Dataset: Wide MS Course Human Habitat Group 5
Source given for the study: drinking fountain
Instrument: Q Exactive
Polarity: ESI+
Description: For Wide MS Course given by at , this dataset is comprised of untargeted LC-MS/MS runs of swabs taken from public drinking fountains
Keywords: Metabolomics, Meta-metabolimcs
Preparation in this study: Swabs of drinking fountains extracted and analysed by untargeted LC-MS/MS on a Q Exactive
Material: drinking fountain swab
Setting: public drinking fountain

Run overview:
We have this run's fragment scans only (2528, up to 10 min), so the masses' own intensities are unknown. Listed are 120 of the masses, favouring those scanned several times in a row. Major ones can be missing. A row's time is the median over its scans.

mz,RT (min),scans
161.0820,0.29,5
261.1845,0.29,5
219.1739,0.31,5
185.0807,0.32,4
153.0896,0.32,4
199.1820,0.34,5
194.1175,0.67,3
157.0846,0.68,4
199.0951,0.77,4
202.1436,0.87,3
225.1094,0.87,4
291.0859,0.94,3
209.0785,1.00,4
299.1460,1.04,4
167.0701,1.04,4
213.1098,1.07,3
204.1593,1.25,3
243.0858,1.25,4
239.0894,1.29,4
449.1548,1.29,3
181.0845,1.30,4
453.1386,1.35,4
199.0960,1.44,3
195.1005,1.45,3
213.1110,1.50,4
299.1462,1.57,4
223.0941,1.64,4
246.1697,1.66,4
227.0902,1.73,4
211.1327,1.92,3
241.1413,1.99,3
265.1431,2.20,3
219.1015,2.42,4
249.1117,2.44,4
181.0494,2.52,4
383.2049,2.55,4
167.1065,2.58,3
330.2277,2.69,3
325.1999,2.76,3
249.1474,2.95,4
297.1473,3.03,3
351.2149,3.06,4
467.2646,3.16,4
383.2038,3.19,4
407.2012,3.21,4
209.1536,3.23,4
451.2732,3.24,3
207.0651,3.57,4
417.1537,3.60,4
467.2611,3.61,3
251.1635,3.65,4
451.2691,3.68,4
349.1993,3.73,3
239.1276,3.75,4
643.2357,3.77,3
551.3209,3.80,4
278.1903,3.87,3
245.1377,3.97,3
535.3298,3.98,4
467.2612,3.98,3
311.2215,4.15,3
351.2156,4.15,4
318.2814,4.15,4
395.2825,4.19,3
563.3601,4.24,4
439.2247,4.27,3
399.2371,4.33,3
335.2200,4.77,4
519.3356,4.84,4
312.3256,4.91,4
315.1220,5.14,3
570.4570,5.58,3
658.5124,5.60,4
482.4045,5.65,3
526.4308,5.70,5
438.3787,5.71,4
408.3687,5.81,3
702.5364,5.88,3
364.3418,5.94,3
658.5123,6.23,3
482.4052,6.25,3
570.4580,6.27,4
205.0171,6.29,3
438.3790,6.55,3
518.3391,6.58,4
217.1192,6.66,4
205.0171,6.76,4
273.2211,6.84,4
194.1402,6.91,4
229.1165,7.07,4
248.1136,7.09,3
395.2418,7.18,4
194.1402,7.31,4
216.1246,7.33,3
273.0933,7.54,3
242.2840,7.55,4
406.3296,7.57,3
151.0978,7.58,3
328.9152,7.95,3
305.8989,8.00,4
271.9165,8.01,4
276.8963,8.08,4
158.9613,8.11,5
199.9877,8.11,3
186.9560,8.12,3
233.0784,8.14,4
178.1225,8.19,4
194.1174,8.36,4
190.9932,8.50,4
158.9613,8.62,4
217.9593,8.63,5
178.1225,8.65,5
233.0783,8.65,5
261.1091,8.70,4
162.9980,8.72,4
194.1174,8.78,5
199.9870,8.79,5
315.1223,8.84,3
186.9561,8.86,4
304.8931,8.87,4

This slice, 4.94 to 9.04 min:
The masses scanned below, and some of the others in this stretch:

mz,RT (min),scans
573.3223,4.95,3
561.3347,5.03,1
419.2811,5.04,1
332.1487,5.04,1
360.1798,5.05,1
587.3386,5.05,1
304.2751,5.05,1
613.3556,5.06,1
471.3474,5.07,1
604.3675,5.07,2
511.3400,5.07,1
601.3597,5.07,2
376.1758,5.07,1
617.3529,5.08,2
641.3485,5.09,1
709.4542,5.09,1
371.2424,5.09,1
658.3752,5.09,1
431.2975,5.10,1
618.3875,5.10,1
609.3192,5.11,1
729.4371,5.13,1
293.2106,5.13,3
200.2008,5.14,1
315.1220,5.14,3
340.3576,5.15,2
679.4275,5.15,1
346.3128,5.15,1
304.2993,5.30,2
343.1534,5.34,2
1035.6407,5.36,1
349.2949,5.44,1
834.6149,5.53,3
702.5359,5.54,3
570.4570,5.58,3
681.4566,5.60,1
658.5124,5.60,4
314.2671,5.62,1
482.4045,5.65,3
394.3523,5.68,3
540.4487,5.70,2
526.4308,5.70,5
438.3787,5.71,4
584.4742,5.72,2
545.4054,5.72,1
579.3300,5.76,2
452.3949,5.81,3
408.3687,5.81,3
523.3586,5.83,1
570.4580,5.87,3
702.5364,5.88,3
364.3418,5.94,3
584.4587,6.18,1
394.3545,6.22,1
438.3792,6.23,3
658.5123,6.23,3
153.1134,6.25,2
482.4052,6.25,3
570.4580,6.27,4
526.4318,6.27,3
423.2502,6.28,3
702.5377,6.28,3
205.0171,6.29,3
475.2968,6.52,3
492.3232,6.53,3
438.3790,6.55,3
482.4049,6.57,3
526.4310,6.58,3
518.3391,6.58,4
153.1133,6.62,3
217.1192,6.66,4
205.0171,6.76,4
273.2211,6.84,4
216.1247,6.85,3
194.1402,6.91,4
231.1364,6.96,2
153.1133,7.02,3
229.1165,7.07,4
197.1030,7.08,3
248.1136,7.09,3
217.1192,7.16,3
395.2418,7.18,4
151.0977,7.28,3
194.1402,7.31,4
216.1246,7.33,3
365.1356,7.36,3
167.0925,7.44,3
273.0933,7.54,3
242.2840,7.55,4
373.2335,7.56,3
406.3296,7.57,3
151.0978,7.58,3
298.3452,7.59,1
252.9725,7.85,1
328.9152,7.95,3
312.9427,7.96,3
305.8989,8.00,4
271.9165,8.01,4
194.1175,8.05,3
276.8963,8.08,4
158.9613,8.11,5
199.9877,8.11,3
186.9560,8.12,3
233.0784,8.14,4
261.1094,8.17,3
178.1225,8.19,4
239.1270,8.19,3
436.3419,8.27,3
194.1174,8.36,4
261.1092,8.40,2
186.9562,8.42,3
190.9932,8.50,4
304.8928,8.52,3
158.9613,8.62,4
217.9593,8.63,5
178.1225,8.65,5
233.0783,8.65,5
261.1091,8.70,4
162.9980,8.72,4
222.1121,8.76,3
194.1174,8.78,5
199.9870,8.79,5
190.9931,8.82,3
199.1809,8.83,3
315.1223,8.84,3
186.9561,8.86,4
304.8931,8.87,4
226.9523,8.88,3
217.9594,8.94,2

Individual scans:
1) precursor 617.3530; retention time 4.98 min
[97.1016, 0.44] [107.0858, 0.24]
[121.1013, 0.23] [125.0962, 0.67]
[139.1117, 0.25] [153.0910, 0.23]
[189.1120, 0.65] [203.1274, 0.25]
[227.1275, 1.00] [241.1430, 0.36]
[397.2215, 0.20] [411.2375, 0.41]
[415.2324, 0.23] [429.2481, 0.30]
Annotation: Tentative composition C31H53O12+.
Peaks: 429.2481 C22H37O8+ (C9H16O4 lost); 415.2324 C21H35O8+; 411.2375 C22H35O7+; 397.2215 C21H33O7+; 241.1430 C13H21O4+; 227.1275 C12H19O4+; 203.1274 C10H19O4+; 189.1120 C9H17O4+; 153.0910 C9H13O2+; 139.1117 C9H15O+; 107.0858 C8H11+; 97.1016 C7H13+

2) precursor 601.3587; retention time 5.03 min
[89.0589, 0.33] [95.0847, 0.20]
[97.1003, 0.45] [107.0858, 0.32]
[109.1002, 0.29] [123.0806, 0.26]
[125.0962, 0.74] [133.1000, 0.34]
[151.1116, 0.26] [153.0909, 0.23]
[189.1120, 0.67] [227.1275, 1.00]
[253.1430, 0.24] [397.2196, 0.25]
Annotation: Tentative composition C31H53O11+. Another ion of the same compound would help confirm this.
Peaks: 253.1430 C14H21O4+; 227.1275 C12H19O4+; 189.1120 C9H17O4+; 153.0909 C9H13O2+; 151.1116 C10H15O+; 107.0858 C8H11+; 97.1003 C7H13+; 95.0847 C7H11+; 89.0589 C4H9O2+

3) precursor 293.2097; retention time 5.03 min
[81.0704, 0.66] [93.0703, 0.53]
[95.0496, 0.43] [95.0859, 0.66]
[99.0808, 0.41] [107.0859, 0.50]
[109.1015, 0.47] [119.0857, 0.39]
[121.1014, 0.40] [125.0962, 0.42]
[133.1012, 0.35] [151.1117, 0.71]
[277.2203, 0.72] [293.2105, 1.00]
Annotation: The ion is C18H29O3+. Class: Fatty Acyls.
Peaks: 293.2105 C18H29O3+ (precursor); 151.1117 C10H15O+ (C8H14O2 lost); 133.1012 C10H13+ (C8H16O3 lost); 119.0857 C9H11+ (C9H18O3 lost); 109.1015 C8H13+ (C10H16O3 lost); 107.0859 C8H11+ (C10H18O3 lost); 99.0808 C6H11O+ (C12H18O2 lost); 95.0859 C7H11+ (C11H18O3 lost); 95.0496 C6H7O+ (C12H22O2 lost); 93.0703 C7H9+; 81.0704 C6H9+

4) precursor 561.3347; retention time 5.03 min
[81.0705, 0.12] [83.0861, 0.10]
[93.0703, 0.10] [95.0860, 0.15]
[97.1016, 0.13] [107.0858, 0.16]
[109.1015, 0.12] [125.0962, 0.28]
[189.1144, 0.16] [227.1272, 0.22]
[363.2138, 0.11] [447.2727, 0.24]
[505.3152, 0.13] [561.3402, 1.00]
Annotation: Low-mass fragments fit 109.1015 C8H13+, 107.0858 C8H11+, 97.1016 C7H13+, 95.0860 C7H11+, 93.0703 C7H9+, 83.0861 C6H11+, 81.0705 C6H9+.

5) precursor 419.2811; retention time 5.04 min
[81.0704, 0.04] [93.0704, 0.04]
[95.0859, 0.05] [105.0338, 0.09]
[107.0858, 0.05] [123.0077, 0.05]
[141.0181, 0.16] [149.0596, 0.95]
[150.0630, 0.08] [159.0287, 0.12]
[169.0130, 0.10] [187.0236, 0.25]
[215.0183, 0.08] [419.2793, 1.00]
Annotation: Candidate ion formulas, none certain: C22H43O5S+, score 0.11.

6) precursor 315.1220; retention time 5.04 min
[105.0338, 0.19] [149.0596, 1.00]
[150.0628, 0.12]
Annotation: Likely Diethylene glycol dibenzoate, O=C(OCCOCCOC(=O)c1ccccc1)c1ccccc1 or a close isomer (C18H18O5, [M+H]+).
Peaks: 149.0596 C9H9O2+ (C9H10O3 lost); 105.0338 C7H5O+
Structure candidates for C18H18O5 [M+H]+, most likely first: 0.42 Diethylene glycol dibenzoate, O=C(OCCOCCOC(=O)c1ccccc1)c1ccccc1; 0.58 none of these

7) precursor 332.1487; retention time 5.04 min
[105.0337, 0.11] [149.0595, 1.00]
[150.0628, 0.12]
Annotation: Likely Diethylene glycol dibenzoate, O=C(OCCOCCOC(=O)c1ccccc1)c1ccccc1 (C18H18O5, [M+NH4]+). Class: Benzene and substituted derivatives.
Peaks: 149.0595 C9H9O2+ (piece *CCOC(=O)c1ccccc1); 105.0337 C7H5O+ benzoyl
Structure candidates for C18H18O5 [M+NH4]+, most likely first: 0.86 Diethylene glycol dibenzoate, O=C(OCCOCCOC(=O)c1ccccc1)c1ccccc1; 0.14 none of these

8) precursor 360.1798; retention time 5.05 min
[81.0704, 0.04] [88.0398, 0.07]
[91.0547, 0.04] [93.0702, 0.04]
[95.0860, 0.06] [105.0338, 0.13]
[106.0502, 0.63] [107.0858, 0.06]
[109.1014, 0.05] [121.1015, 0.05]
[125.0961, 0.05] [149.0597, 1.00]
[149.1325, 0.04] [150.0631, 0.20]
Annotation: Tentative composition C20H26NO5+. This scan alone may not settle the call.
Peaks: 149.0597 C9H9O2+; 109.1014 C8H13+; 107.0858 C8H11+; 105.0338 C7H5O+; 95.0860 C7H11+; 93.0702 C7H9+; 91.0547 C7H7+; 81.0704 C6H9+

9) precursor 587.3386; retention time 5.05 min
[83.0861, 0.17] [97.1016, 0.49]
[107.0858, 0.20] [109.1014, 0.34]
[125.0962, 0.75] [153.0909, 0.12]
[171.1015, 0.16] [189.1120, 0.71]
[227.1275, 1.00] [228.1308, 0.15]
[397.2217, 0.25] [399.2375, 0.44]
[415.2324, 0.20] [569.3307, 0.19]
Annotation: Tentative composition C30H51O11+.
Peaks: 569.3307 C30H49O10+ (H2O lost); 415.2324 C21H35O8+ (C9H16O3 lost); 399.2375 C21H35O7+ (C9H16O4 lost); 397.2217 C21H33O7+ (C9H18O4 lost); 227.1275 C12H19O4+; 189.1120 C9H17O4+; 171.1015 C9H15O3+; 153.0909 C9H13O2+; 109.1014 C8H13+; 107.0858 C8H11+; 97.1016 C7H13+; 83.0861 C6H11+

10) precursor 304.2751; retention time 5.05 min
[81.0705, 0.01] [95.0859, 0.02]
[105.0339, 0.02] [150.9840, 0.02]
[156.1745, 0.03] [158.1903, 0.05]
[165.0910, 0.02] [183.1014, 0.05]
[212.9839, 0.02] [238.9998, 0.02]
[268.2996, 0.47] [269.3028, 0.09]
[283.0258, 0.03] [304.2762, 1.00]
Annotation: Mass differences fit HCl to 268.2996. Low-mass fragments fit 158.1903 C10H24N+, 156.1745 C10H22N+.

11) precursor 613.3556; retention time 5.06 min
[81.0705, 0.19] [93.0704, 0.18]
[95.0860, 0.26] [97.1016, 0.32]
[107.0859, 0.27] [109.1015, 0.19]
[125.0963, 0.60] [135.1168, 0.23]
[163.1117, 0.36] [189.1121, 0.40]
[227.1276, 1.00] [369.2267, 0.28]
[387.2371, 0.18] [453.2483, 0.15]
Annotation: C32H53O11+; most likely C32H52O11 as [M+H]+. No structure assigned. This scan alone may not settle the call.
Peaks: 453.2483 C24H37O8+ (C8H16O3 lost); 387.2371 C20H35O7+; 369.2267 C20H33O6+; 227.1276 C12H19O4+; 189.1121 C9H17O4+; 163.1117 C11H15O+; 135.1168 C10H15+; 109.1015 C8H13+; 107.0859 C8H11+; 97.1016 C7H13+; 95.0860 C7H11+; 93.0704 C7H9+; 81.0705 C6H9+

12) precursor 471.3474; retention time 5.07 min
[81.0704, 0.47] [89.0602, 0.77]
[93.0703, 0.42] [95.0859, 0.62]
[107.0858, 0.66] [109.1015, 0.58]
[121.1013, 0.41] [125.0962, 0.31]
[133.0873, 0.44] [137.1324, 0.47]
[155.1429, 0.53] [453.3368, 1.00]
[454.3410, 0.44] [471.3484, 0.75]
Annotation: C30H47O4+; most likely C30H46O4 as [M+H]+. No structure assigned.
Peaks: 471.3484 C30H47O4+ (precursor); 453.3368 C30H45O3+ (H2O lost); 155.1429 C10H19O+; 137.1324 C10H17+; 109.1015 C8H13+; 107.0858 C8H11+; 95.0859 C7H11+; 93.0703 C7H9+; 81.0704 C6H9+

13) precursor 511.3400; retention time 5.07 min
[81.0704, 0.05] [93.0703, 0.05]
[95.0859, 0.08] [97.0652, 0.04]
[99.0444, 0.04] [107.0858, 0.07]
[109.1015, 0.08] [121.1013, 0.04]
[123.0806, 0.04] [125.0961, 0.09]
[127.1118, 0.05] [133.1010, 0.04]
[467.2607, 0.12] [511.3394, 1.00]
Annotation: Tentative composition C30H48NaO5+.
Peaks: 511.3394 C30H48NaO5+ (precursor); 133.1010 C10H13+; 127.1118 C8H15O+; 109.1015 C8H13+; 107.0858 C8H11+; 99.0444 C5H7O2+; 97.0652 C6H9O+; 95.0859 C7H11+; 93.0703 C7H9+; 81.0704 C6H9+

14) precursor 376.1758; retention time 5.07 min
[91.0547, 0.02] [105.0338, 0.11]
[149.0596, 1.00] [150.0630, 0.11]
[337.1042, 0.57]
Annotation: Likely Triethylene glycol dibenzoate, O=C(OCCOCCOCCOC(=O)c1ccccc1)c1ccccc1 (C20H22O6, [M+NH4]+). Class: Benzene and substituted derivatives.
Peaks: 149.0596 C9H9O2+ (piece *CCOC(=O)c1ccccc1); 105.0338 C7H5O+ benzoyl
Structure candidates for C20H22O6 [M+NH4]+, most likely first: 0.90 Triethylene glycol dibenzoate, O=C(OCCOCCOCCOC(=O)c1ccccc1)c1ccccc1; 0.10 none of these

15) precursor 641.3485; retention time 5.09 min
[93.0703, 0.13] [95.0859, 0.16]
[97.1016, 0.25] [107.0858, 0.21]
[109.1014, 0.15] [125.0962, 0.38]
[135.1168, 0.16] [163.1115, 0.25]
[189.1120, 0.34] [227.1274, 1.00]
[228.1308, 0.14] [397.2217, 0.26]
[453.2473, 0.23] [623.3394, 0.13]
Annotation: Mass differences fit H2O to 623.3394. Low-mass fragments fit 163.1115 C11H15O+, 135.1168 C10H15+, 109.1014 C8H13+, 107.0858 C8H11+, 97.1016 C7H13+, 95.0859 C7H11+, 93.0703 C7H9+. Candidate ion formulas, none certain: C31H54NaO12+, score 0.11.

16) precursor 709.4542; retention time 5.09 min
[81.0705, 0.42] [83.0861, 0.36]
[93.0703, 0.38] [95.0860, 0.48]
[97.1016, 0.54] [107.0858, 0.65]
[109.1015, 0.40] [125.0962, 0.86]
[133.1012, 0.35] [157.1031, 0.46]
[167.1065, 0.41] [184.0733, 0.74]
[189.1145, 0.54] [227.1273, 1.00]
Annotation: Low-mass fragments fit 133.1012 C10H13+, 109.1015 C8H13+, 107.0858 C8H11+, 97.1016 C7H13+, 95.0860 C7H11+, 93.0703 C7H9+, 83.0861 C6H11+, 81.0705 C6H9+. Candidate ion formulas, none certain: C38H66N2O8P+, score 0.11; C39H65O11+, score 0.09. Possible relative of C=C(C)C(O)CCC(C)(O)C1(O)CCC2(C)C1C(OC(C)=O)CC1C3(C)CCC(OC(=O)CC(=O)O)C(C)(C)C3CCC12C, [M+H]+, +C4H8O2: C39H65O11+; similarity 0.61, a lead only.

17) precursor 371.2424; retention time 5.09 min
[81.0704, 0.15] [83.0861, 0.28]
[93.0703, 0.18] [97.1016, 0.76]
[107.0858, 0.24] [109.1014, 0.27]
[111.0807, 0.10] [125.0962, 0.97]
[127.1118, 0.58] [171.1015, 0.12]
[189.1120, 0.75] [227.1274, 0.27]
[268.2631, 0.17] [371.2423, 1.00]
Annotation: C20H35O6+; most likely C20H34O6 as [M+H]+. No structure assigned.
Peaks: 371.2423 C20H35O6+ (precursor); 227.1274 C12H19O4+ (C8H16O2 lost); 189.1120 C9H17O4+ (C11H18O2 lost); 171.1015 C9H15O3+; 127.1118 C8H15O+; 111.0807 C7H11O+; 109.1014 C8H13+; 107.0858 C8H11+; 97.1016 C7H13+; 93.0703 C7H9+; 83.0861 C6H11+; 81.0704 C6H9+

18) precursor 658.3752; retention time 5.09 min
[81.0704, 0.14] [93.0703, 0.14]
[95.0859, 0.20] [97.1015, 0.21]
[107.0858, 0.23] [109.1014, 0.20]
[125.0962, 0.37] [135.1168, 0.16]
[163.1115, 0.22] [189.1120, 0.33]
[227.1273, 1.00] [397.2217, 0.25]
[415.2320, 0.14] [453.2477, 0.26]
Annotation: Low-mass fragments fit 135.1168 C10H15+, 109.1014 C8H13+, 107.0858 C8H11+, 97.1015 C7H13+, 95.0859 C7H11+, 93.0703 C7H9+, 81.0704 C6H9+.

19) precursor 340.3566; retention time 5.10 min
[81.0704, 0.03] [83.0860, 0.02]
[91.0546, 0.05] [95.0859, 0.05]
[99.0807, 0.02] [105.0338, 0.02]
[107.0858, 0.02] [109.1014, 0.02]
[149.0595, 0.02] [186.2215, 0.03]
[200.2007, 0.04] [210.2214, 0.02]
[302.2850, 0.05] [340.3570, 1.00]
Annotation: C22H46NO+; most likely C22H46NO as [M]+. No structure assigned. This scan alone may not settle the call.
Peaks: 340.3570 C22H46NO+ (precursor); 210.2214 C14H28N+ (C8H18O lost); 200.2007 C12H26NO+ (C10H20 lost); 186.2215 C12H28N+ (C10H18O lost); 109.1014 C8H13+; 107.0858 C8H11+; 99.0807 C6H11O+; 95.0859 C7H11+; 83.0860 C6H11+; 81.0704 C6H9+
Structure candidates for C22H46NO [M]+, most likely first: 0.16 CCCCCCCCCC[N+](C)(C)CCCCCCCCC(C)=O (in silico); 0.84 none of these

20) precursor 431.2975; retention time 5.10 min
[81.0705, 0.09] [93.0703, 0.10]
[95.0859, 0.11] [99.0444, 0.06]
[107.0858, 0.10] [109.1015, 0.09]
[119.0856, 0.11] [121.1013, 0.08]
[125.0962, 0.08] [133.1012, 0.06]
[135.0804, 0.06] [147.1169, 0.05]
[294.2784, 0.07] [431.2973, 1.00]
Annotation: C21H44NaO7+; most likely C21H44O7 as [M+Na]+. No structure assigned. Another ion of the same compound would help confirm this.
Peaks: 431.2973 C21H44NaO7+ (precursor); 147.1169 C11H15+; 133.1012 C10H13+; 119.0856 C9H11+; 109.1015 C8H13+; 107.0858 C8H11+; 99.0444 C5H7O2+; 95.0859 C7H11+; 93.0703 C7H9+; 81.0705 C6H9+

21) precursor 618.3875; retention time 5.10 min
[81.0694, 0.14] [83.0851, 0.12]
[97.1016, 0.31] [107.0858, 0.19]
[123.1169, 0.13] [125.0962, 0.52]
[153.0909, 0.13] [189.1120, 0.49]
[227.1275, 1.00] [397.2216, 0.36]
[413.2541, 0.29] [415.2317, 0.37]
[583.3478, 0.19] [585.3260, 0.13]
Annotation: Tentative composition C31H56NO11+.
Peaks: 583.3478 C31H51O10+ (H2O + NH3 lost); 415.2317 C21H35O8+; 413.2541 C22H37O7+; 397.2216 C21H33O7+; 227.1275 C12H19O4+; 189.1120 C9H17O4+; 153.0909 C9H13O2+; 123.1169 C9H15+; 107.0858 C8H11+; 97.1016 C7H13+; 83.0851 C6H11+; 81.0694 C6H9+

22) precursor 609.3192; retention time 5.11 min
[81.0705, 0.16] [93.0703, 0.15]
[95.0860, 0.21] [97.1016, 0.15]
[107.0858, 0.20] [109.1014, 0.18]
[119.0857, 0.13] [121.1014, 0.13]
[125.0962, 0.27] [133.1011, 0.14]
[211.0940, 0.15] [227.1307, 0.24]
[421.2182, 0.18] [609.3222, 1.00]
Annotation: Low-mass fragments fit 133.1011 C10H13+, 119.0857 C9H11+, 109.1014 C8H13+, 107.0858 C8H11+, 97.1016 C7H13+, 95.0860 C7H11+, 93.0703 C7H9+, 81.0705 C6H9+.

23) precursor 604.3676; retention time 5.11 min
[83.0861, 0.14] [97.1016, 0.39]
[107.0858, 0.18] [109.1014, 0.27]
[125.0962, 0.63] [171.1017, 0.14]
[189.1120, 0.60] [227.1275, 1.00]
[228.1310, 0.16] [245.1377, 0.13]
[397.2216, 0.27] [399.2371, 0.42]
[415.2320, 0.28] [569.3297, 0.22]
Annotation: Tentative composition C30H54NO11+.
Peaks: 569.3297 C30H49O10+ (H2O + NH3 lost); 415.2320 C21H35O8+ (C9H19NO3 lost); 399.2371 C21H35O7+; 397.2216 C21H33O7+; 245.1377 C12H21O5+; 227.1275 C12H19O4+; 189.1120 C9H17O4+; 171.1017 C9H15O3+; 109.1014 C8H13+; 107.0858 C8H11+; 97.1016 C7H13+; 83.0861 C6H11+

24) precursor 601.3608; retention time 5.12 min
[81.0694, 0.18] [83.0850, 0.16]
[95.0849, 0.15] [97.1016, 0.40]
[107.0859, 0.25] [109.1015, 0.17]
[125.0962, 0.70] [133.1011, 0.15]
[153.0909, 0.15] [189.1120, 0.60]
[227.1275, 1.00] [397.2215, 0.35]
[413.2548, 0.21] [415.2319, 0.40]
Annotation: Tentative composition C31H53O11+. Another ion of the same compound would help confirm this.
Peaks: 415.2319 C21H35O8+ (C10H18O3 lost); 413.2548 C22H37O7+ (C9H16O4 lost); 397.2215 C21H33O7+; 227.1275 C12H19O4+; 189.1120 C9H17O4+; 153.0909 C9H13O2+; 133.1011 C10H13+; 109.1015 C8H13+; 107.0859 C8H11+; 97.1016 C7H13+; 95.0849 C7H11+; 83.0850 C6H11+; 81.0694 C6H9+

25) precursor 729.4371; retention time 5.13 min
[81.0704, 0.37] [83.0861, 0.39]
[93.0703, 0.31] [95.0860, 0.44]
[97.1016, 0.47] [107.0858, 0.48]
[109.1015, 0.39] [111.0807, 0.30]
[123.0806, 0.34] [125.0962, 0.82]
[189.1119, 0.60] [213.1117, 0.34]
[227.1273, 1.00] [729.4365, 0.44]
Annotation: Low-mass fragments fit 111.0807 C7H11O+, 109.1015 C8H13+, 107.0858 C8H11+, 97.1016 C7H13+, 95.0860 C7H11+, 93.0703 C7H9+, 83.0861 C6H11+, 81.0704 C6H9+. Candidate ion formulas, none certain: C45H61O8+, score 0.17.

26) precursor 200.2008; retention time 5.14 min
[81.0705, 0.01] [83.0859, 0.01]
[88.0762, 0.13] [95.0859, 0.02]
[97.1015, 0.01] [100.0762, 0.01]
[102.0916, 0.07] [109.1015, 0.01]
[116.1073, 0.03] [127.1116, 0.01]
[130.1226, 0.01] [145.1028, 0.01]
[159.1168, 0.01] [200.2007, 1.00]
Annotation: Likely Dodecanamide, CCCCCCCCCCCC(N)=O or a close isomer (C12H25NO, [M+H]+).
Peaks: 200.2007 C12H26NO+ (precursor); 130.1226 C7H16NO+ (C5H10 lost); 127.1116 C8H15O+ (C4H11N lost); 116.1073 C6H14NO+ (C6H12 lost); 109.1015 C8H13+; 102.0916 C5H12NO+ (C7H14 lost); 100.0762 C5H10NO+ (C7H16 lost); 97.1015 C7H13+ (C5H13NO lost); 95.0859 C7H11+; 88.0762 C4H10NO+ (C8H16 lost); 83.0859 C6H11+ (C6H15NO lost); 81.0705 C6H9+

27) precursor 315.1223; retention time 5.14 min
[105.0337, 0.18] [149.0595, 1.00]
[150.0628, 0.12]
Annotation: Likely Diethylene glycol dibenzoate, O=C(OCCOCCOC(=O)c1ccccc1)c1ccccc1 or a close isomer (C18H18O5, [M+H]+).
Peaks: 149.0595 C9H9O2+ (C9H10O3 lost); 105.0337 C7H5O+
Structure candidates for C18H18O5 [M+H]+, most likely first: 0.42 Diethylene glycol dibenzoate, O=C(OCCOCCOC(=O)c1ccccc1)c1ccccc1; 0.58 none of these

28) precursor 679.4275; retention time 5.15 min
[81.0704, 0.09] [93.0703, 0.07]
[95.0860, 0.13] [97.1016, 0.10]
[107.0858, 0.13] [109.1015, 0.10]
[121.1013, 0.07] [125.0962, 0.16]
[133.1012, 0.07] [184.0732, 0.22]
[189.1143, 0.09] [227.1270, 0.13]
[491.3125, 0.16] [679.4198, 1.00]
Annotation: Low-mass fragments fit 133.1012 C10H13+, 109.1015 C8H13+, 107.0858 C8H11+, 97.1016 C7H13+, 95.0860 C7H11+, 93.0703 C7H9+, 81.0704 C6H9+. Candidate ion formulas, none certain: C35H59N4O9+, score 0.08.

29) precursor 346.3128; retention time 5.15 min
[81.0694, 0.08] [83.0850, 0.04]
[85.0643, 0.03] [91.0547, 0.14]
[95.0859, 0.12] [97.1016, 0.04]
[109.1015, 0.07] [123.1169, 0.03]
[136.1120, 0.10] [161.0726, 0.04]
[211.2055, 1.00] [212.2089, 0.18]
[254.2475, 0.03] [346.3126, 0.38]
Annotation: Low-mass fragments fit 136.1120 C9H14N+, 109.1015 C8H13+, 95.0859 C7H11+, 91.0547 C7H7+, 81.0694 C6H9+.

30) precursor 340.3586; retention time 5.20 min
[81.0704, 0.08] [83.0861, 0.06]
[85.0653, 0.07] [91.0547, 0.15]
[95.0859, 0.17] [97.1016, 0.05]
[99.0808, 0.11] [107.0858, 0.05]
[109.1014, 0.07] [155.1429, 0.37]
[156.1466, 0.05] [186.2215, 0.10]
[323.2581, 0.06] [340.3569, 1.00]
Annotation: Tentative composition C22H46NO+. This scan alone may not settle the call.
Peaks: 340.3569 C22H46NO+ (precursor); 186.2215 C12H28N+ (C10H18O lost); 155.1429 C10H19O+ (C12H27N lost); 109.1014 C8H13+; 107.0858 C8H11+; 99.0808 C6H11O+; 97.1016 C7H13+; 95.0859 C7H11+; 85.0653 C5H9O+; 83.0861 C6H11+; 81.0704 C6H9+
Structure candidates for C22H46NO [M]+, most likely first: 0.11 CCCCCCCCCC[N+](C)(C)CCCCCCCCC(C)=O (in silico); 0.89 none of these

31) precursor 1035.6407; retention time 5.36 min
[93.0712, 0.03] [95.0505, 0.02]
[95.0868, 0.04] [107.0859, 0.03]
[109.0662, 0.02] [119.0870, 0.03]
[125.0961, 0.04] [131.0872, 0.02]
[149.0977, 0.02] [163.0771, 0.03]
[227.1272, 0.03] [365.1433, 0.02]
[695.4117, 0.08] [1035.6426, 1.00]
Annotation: Low-mass fragments fit 107.0859 C8H11+.

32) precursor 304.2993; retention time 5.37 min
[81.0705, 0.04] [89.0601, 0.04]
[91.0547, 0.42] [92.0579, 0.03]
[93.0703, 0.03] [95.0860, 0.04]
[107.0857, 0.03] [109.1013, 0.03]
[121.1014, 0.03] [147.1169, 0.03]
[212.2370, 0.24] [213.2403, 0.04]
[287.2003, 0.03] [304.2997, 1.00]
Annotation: Tentatively Benzododecinium, CCCCCCCCCCCC[N+](C)(C)Cc1ccccc1 or a related isomer (C21H38N, [M]+). Class: Benzene and substituted derivatives.
Peaks: 304.2997 C21H38N+ (precursor); 212.2370 C14H30N+ (C7H8 lost); 147.1169 C11H15+ (C10H23N lost); 109.1013 C8H13+ (C13H25N lost); 107.0857 C8H11+ (C13H27N lost); 95.0860 C7H11+; 93.0703 C7H9+; 91.0547 C7H7+; 81.0705 C6H9+

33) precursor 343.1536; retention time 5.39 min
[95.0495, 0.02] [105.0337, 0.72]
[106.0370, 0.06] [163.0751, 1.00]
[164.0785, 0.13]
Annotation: Likely Di(propylene glycol) dibenzoate, CC(COCC(C)OC(=O)c1ccccc1)OC(=O)c1ccccc1 or a close isomer (C20H22O5, [M+H]+). Class: Benzene and substituted derivatives.
Peaks: 163.0751 C10H11O2+ (C10H12O3 lost); 105.0337 C7H5O+
Structure candidates for C20H22O5 [M+H]+, most likely first: 0.31 Di(propylene glycol) dibenzoate, CC(COCC(C)OC(=O)c1ccccc1)OC(=O)c1ccccc1; 0.11 2-(2-benzoyloxypropoxy)propyl benzoate, CC(COC(=O)c1ccccc1)OCC(C)OC(=O)c1ccccc1; 0.10 3-(3-benzoyloxypropoxy)propyl benzoate, O=C(OCCCOCCCOC(=O)c1ccccc1)c1ccccc1; 0.09 2-(1-benzoyloxypropan-2-yloxy)propyl benzoate, CC(COC(=O)c1ccccc1)OC(C)COC(=O)c1ccccc1; 0.39 none of these

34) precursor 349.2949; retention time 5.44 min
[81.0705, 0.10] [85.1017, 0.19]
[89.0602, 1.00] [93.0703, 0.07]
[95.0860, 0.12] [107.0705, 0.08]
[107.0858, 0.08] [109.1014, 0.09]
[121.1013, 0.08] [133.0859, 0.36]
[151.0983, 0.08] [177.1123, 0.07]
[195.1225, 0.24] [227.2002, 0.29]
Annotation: Tentatively 2-[2-[2-(2-undecoxyethoxy)ethoxy]ethoxy]ethanol, CCCCCCCCCCCOCCOCCOCCOCCO or a related isomer (C19H40O5, [M+H]+). Class: Organooxygen compounds.
Peaks: 195.1225 C8H19O5+ (C11H22 lost); 109.1014 C8H13+; 107.0858 C8H11+; 107.0705 C4H11O3+; 95.0860 C7H11+; 93.0703 C7H9+; 85.1017 C6H13+; 81.0705 C6H9+

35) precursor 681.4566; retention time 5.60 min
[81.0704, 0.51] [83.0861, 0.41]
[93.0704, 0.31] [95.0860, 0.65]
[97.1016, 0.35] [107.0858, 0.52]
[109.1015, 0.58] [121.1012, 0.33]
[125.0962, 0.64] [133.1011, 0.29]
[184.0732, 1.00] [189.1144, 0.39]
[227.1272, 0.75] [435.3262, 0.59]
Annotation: Low-mass fragments fit 133.1011 C10H13+, 109.1015 C8H13+, 107.0858 C8H11+, 97.1016 C7H13+, 95.0860 C7H11+, 93.0704 C7H9+, 83.0861 C6H11+, 81.0704 C6H9+.

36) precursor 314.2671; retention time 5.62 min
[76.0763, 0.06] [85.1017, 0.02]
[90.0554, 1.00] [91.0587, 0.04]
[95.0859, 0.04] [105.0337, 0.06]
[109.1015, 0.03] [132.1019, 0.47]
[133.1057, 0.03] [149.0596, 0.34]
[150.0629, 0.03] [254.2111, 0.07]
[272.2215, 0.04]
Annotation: Tentatively 2-(pentadecanoylamino)propanoic acid, CCCCCCCCCCCCCCC(=O)NC(C)C(=O)O or a related isomer (C18H35NO3, [M+H]+). Class: Carboxylic acids and derivatives.
Peaks: 272.2215 C15H30NO3+ (C3H6 lost); 254.2111 C15H28NO2+ (C3H8O lost); 132.1019 C6H14NO2+ (C12H22O lost); 105.0337 C7H5O+; 95.0859 C7H11+; 90.0554 C3H8NO2+; 76.0763 C3H10NO+

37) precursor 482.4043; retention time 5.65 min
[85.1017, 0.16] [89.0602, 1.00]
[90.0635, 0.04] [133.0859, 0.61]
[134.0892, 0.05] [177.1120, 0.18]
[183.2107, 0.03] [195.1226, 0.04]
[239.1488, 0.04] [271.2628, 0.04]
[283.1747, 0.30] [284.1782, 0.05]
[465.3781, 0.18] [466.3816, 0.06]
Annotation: C25H56NO7+; most likely C25H52O7 as [M+NH4]+. No structure assigned. Class: Organooxygen compounds.
Peaks: 465.3781 C25H53O7+ (NH3 lost); 283.1747 C12H27O7+ (C13H29N lost); 195.1226 C8H19O5+; 85.1017 C6H13+
Structure candidates for C25H52O7 [M+NH4]+, most likely first: 0.27 CCCCCCCCCCCCCOCCOCCOCCOCCOCCOCCO; 0.08 CCCCCCCCCCCC(C)OCCOCCOCCOCCOCCOCCO (in silico); 0.65 none of these

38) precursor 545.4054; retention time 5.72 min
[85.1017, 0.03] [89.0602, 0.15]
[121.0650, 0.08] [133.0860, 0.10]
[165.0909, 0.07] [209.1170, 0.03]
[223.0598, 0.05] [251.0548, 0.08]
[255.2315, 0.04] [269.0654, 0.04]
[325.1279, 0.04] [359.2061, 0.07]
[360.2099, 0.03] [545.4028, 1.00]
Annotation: Candidate ion formulas, none certain: C30H57O8+, score 0.84. If right, neutral C30H56O8, [M+H]+. If C30H57O8+: fragments: 359.2061 C18H31O7+, 255.2315 C16H31O2+, 223.0598 C11H11O5+, 209.1170 C12H17O3+, 165.0909 C10H13O2+, 121.0650 C8H9O+, 85.1017 C6H13+.

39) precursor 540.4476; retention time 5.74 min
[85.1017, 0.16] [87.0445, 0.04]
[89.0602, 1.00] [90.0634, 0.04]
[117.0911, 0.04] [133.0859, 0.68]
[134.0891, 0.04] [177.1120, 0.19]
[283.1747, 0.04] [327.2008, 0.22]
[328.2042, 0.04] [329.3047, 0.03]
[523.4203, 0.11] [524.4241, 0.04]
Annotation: Tentatively CCCCCCCCCCCCCCOCCOCCOCCOCCOCCOCCOCCO or a related isomer (C28H58O8, [M+NH4]+). Class: Organooxygen compounds.
Peaks: 523.4203 C28H59O8+ (NH3 lost); 327.2008 C14H31O8+; 87.0445 C4H7O2+; 85.1017 C6H13+

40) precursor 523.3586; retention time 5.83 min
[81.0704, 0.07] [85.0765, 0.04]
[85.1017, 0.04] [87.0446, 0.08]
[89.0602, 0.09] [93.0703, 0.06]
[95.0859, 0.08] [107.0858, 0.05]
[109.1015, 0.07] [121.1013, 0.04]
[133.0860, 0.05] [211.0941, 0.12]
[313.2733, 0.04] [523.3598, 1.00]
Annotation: Tentative composition C28H52NaO7+.
Peaks: 523.3598 C28H52NaO7+ (precursor); 313.2733 C19H37O3+; 211.0941 C9H16NaO4+; 109.1015 C8H13+; 107.0858 C8H11+; 95.0859 C7H11+; 93.0703 C7H9+; 87.0446 C4H7O2+; 85.1017 C6H13+; 81.0704 C6H9+

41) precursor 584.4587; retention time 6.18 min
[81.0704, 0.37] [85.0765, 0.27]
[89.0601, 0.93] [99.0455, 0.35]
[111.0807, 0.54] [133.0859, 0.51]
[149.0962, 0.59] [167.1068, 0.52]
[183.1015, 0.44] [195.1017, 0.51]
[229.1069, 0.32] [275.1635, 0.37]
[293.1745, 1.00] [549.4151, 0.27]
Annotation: Low-mass fragments fit 149.0962 C10H13O+, 133.0859 C6H13O3+, 111.0807 C7H11O+, 89.0601 C4H9O2+, 85.0765 C4H9N2+, 81.0704 C6H9+.

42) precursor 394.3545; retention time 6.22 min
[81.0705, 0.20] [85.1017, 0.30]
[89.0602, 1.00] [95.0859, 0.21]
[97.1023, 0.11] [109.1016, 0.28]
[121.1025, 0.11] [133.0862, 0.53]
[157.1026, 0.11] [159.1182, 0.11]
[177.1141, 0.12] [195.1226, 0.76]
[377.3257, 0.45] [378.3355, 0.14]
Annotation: Low-mass fragments fit 133.0862 C6H13O3+, 109.1016 C8H13+, 95.0859 C7H11+, 89.0602 C4H9O2+, 85.1017 C6H13+, 81.0705 C6H9+.

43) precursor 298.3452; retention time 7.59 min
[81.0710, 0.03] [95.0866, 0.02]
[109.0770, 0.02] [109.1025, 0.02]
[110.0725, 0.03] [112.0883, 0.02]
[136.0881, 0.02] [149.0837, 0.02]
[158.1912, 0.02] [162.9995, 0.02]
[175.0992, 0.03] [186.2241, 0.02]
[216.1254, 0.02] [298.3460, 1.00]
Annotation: Tentative composition C20H44N+. This scan alone may not settle the call.

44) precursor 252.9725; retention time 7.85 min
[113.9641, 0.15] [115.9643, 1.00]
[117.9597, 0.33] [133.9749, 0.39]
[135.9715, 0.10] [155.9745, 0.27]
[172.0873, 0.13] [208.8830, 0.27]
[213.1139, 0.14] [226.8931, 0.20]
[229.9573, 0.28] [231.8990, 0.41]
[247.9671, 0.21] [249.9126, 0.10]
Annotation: Reads as inorganic or metal-containing ion.

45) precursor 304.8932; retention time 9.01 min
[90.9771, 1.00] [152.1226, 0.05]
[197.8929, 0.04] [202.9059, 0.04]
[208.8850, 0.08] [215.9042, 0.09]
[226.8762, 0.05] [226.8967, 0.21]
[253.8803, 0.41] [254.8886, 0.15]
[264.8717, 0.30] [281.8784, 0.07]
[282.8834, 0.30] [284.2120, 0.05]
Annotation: Reads as inorganic or metal-containing ion.

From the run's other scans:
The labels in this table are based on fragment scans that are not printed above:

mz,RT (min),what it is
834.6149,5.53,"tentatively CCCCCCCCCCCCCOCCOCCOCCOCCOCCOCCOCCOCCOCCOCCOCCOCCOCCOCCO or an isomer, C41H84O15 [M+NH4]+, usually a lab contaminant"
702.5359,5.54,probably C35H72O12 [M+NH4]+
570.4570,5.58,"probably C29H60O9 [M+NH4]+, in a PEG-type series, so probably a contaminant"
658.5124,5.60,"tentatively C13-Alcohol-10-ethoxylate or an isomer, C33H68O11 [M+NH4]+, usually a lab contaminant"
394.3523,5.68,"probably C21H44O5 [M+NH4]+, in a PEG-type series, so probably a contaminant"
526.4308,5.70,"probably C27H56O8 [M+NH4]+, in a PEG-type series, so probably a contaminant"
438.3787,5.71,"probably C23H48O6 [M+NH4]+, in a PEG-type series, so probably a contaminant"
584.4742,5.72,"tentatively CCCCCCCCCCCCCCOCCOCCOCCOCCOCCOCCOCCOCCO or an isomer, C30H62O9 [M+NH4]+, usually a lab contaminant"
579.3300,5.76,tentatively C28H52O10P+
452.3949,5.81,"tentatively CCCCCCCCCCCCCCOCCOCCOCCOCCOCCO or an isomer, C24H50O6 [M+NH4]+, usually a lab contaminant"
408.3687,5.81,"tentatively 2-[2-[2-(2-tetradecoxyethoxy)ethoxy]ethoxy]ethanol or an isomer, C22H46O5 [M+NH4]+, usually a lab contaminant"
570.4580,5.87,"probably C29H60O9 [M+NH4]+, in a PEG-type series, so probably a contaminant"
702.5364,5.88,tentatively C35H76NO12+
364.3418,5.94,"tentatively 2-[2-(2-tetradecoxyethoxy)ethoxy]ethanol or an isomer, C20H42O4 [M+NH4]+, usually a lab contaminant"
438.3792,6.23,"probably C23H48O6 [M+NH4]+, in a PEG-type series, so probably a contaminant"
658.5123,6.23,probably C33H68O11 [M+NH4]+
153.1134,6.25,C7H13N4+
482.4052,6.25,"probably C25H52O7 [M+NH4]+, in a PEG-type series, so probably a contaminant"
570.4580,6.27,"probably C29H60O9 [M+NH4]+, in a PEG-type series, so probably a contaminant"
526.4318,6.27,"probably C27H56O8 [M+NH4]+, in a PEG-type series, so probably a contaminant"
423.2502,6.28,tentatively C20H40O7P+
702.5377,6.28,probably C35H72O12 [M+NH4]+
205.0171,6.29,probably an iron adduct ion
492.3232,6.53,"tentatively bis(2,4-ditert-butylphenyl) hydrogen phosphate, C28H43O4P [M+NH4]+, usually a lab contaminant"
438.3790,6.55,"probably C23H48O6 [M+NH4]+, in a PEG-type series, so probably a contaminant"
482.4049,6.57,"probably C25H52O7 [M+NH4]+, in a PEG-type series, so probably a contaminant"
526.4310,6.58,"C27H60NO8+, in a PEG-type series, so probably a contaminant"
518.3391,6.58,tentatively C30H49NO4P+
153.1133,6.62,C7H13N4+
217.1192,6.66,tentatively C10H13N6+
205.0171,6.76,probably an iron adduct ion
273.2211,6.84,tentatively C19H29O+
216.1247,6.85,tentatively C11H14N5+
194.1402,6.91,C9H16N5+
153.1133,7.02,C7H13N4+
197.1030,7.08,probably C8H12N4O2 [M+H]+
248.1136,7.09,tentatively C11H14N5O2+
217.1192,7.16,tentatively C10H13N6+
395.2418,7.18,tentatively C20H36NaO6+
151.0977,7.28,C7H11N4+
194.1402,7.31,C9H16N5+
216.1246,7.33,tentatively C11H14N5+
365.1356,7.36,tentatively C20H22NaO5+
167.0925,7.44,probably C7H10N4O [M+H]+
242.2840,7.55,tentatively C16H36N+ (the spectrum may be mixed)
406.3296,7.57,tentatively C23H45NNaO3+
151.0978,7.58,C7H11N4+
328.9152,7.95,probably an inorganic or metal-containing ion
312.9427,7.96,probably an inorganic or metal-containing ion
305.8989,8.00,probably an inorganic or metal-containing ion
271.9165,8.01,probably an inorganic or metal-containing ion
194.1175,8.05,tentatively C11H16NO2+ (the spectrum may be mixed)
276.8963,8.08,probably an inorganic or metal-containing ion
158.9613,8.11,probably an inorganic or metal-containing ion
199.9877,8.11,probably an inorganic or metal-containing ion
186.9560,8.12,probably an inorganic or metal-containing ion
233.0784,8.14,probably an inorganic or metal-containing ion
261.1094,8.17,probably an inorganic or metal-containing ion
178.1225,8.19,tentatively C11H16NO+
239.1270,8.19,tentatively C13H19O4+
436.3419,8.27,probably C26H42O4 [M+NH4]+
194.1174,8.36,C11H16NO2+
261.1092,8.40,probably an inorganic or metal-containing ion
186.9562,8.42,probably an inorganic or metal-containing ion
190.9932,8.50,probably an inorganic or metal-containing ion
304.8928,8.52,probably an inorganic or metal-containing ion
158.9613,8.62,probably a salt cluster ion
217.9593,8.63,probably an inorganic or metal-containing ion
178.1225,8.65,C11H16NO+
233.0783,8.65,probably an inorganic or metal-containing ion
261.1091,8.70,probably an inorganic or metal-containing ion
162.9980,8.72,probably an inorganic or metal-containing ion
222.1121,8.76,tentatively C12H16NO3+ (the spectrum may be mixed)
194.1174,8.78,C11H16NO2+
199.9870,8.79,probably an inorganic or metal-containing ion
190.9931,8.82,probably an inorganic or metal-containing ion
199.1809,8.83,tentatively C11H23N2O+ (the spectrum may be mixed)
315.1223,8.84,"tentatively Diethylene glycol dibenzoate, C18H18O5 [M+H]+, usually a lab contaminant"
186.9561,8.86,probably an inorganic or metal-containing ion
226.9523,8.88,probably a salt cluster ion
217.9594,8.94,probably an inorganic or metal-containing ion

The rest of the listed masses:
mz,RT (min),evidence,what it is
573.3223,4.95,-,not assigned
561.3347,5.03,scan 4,not assigned
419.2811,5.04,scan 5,not assigned
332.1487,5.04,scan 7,"likely Diethylene glycol dibenzoate, C18H18O5 [M+NH4]+, usually a lab contaminant"
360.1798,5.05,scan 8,tentatively C20H26NO5+
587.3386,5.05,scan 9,tentatively C30H51O11+
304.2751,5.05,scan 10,not assigned
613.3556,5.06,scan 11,probably C32H52O11 [M+H]+
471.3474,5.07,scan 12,probably C30H46O4 [M+H]+
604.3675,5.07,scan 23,tentatively C30H54NO11+
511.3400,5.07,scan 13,tentatively C30H48NaO5+
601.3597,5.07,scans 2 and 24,tentatively C31H53O11+
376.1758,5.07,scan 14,"likely Triethylene glycol dibenzoate, C20H22O6 [M+NH4]+, usually a lab contaminant"
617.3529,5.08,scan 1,tentatively C31H53O12+
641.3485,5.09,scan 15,not assigned
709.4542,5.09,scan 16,not assigned
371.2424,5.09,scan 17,probably C20H34O6 [M+H]+
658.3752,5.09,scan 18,not assigned
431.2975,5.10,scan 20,probably C21H44O7 [M+Na]+
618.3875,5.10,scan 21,tentatively C31H56NO11+
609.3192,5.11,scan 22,not assigned
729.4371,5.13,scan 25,not assigned
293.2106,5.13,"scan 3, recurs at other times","C18H29O3+ (perhaps background, or a peak's tail)"
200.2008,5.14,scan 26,"likely Dodecanamide or an isomer, C12H25NO [M+H]+, usually a lab contaminant"
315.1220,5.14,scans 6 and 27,"likely Diethylene glycol dibenzoate or an isomer, C18H18O5 [M+H]+, usually a lab contaminant"
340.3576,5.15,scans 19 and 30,probably C22H46NO [M]+
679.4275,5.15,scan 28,not assigned
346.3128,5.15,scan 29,not assigned
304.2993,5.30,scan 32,"tentatively Benzododecinium or an isomer, C21H38N [M]+, usually a lab contaminant"
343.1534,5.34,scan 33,"likely Di(propylene glycol) dibenzoate or an isomer, C20H22O5 [M+H]+, usually a lab contaminant"
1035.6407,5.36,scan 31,not assigned
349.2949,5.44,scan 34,"tentatively 2-[2-[2-(2-undecoxyethoxy)ethoxy]ethoxy]ethanol or an isomer, C19H40O5 [M+H]+, usually a lab contaminant"
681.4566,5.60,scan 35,not assigned
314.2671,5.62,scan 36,"tentatively 2-(pentadecanoylamino)propanoic acid or an isomer, C18H35NO3 [M+H]+"
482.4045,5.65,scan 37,"probably C25H52O7 [M+NH4]+, in a PEG-type series, so probably a contaminant"
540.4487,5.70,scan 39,"tentatively CCCCCCCCCCCCCCOCCOCCOCCOCCOCCOCCOCCO or an isomer, C28H58O8 [M+NH4]+, usually a lab contaminant"
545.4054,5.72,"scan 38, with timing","probably [M+Na]+ of the molecule that gives 540.4487 (tentatively CCCCCCCCCCCCCCOCCOCCOCCOCCOCCOCCOCCO or an isomer), usually a lab contaminant"
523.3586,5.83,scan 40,tentatively C28H52NaO7+
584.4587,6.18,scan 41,not assigned
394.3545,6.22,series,"likely a PEG-type polymer or detergent, one of a series with steps of C2H4O"
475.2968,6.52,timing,"probably [M+H]+ of the molecule that gives 492.3232 (C28H43O4P), usually a lab contaminant"
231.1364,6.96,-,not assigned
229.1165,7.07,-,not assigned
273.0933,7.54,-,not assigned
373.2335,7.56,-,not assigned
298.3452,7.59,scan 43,tentatively C20H44N+
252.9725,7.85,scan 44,probably an inorganic or metal-containing ion
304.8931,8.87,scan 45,probably an inorganic or metal-containing ion

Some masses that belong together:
- At 5.70 min, 2 masses probably come from one molecule, tentatively CCCCCCCCCCCCCCOCCOCCOCCOCCOCCOCCOCCO or an isomer (C28H58O8), usually a lab contaminant: 540.4487 [M+NH4]+ and 545.4054 [M+Na]+.
- At 6.53 min, 2 masses probably come from one molecule, tentatively bis(2,4-ditert-butylphenyl) hydrogen phosphate (C28H43O4P), usually a lab contaminant: 492.3232 [M+NH4]+ and 475.2968 [M+H]+.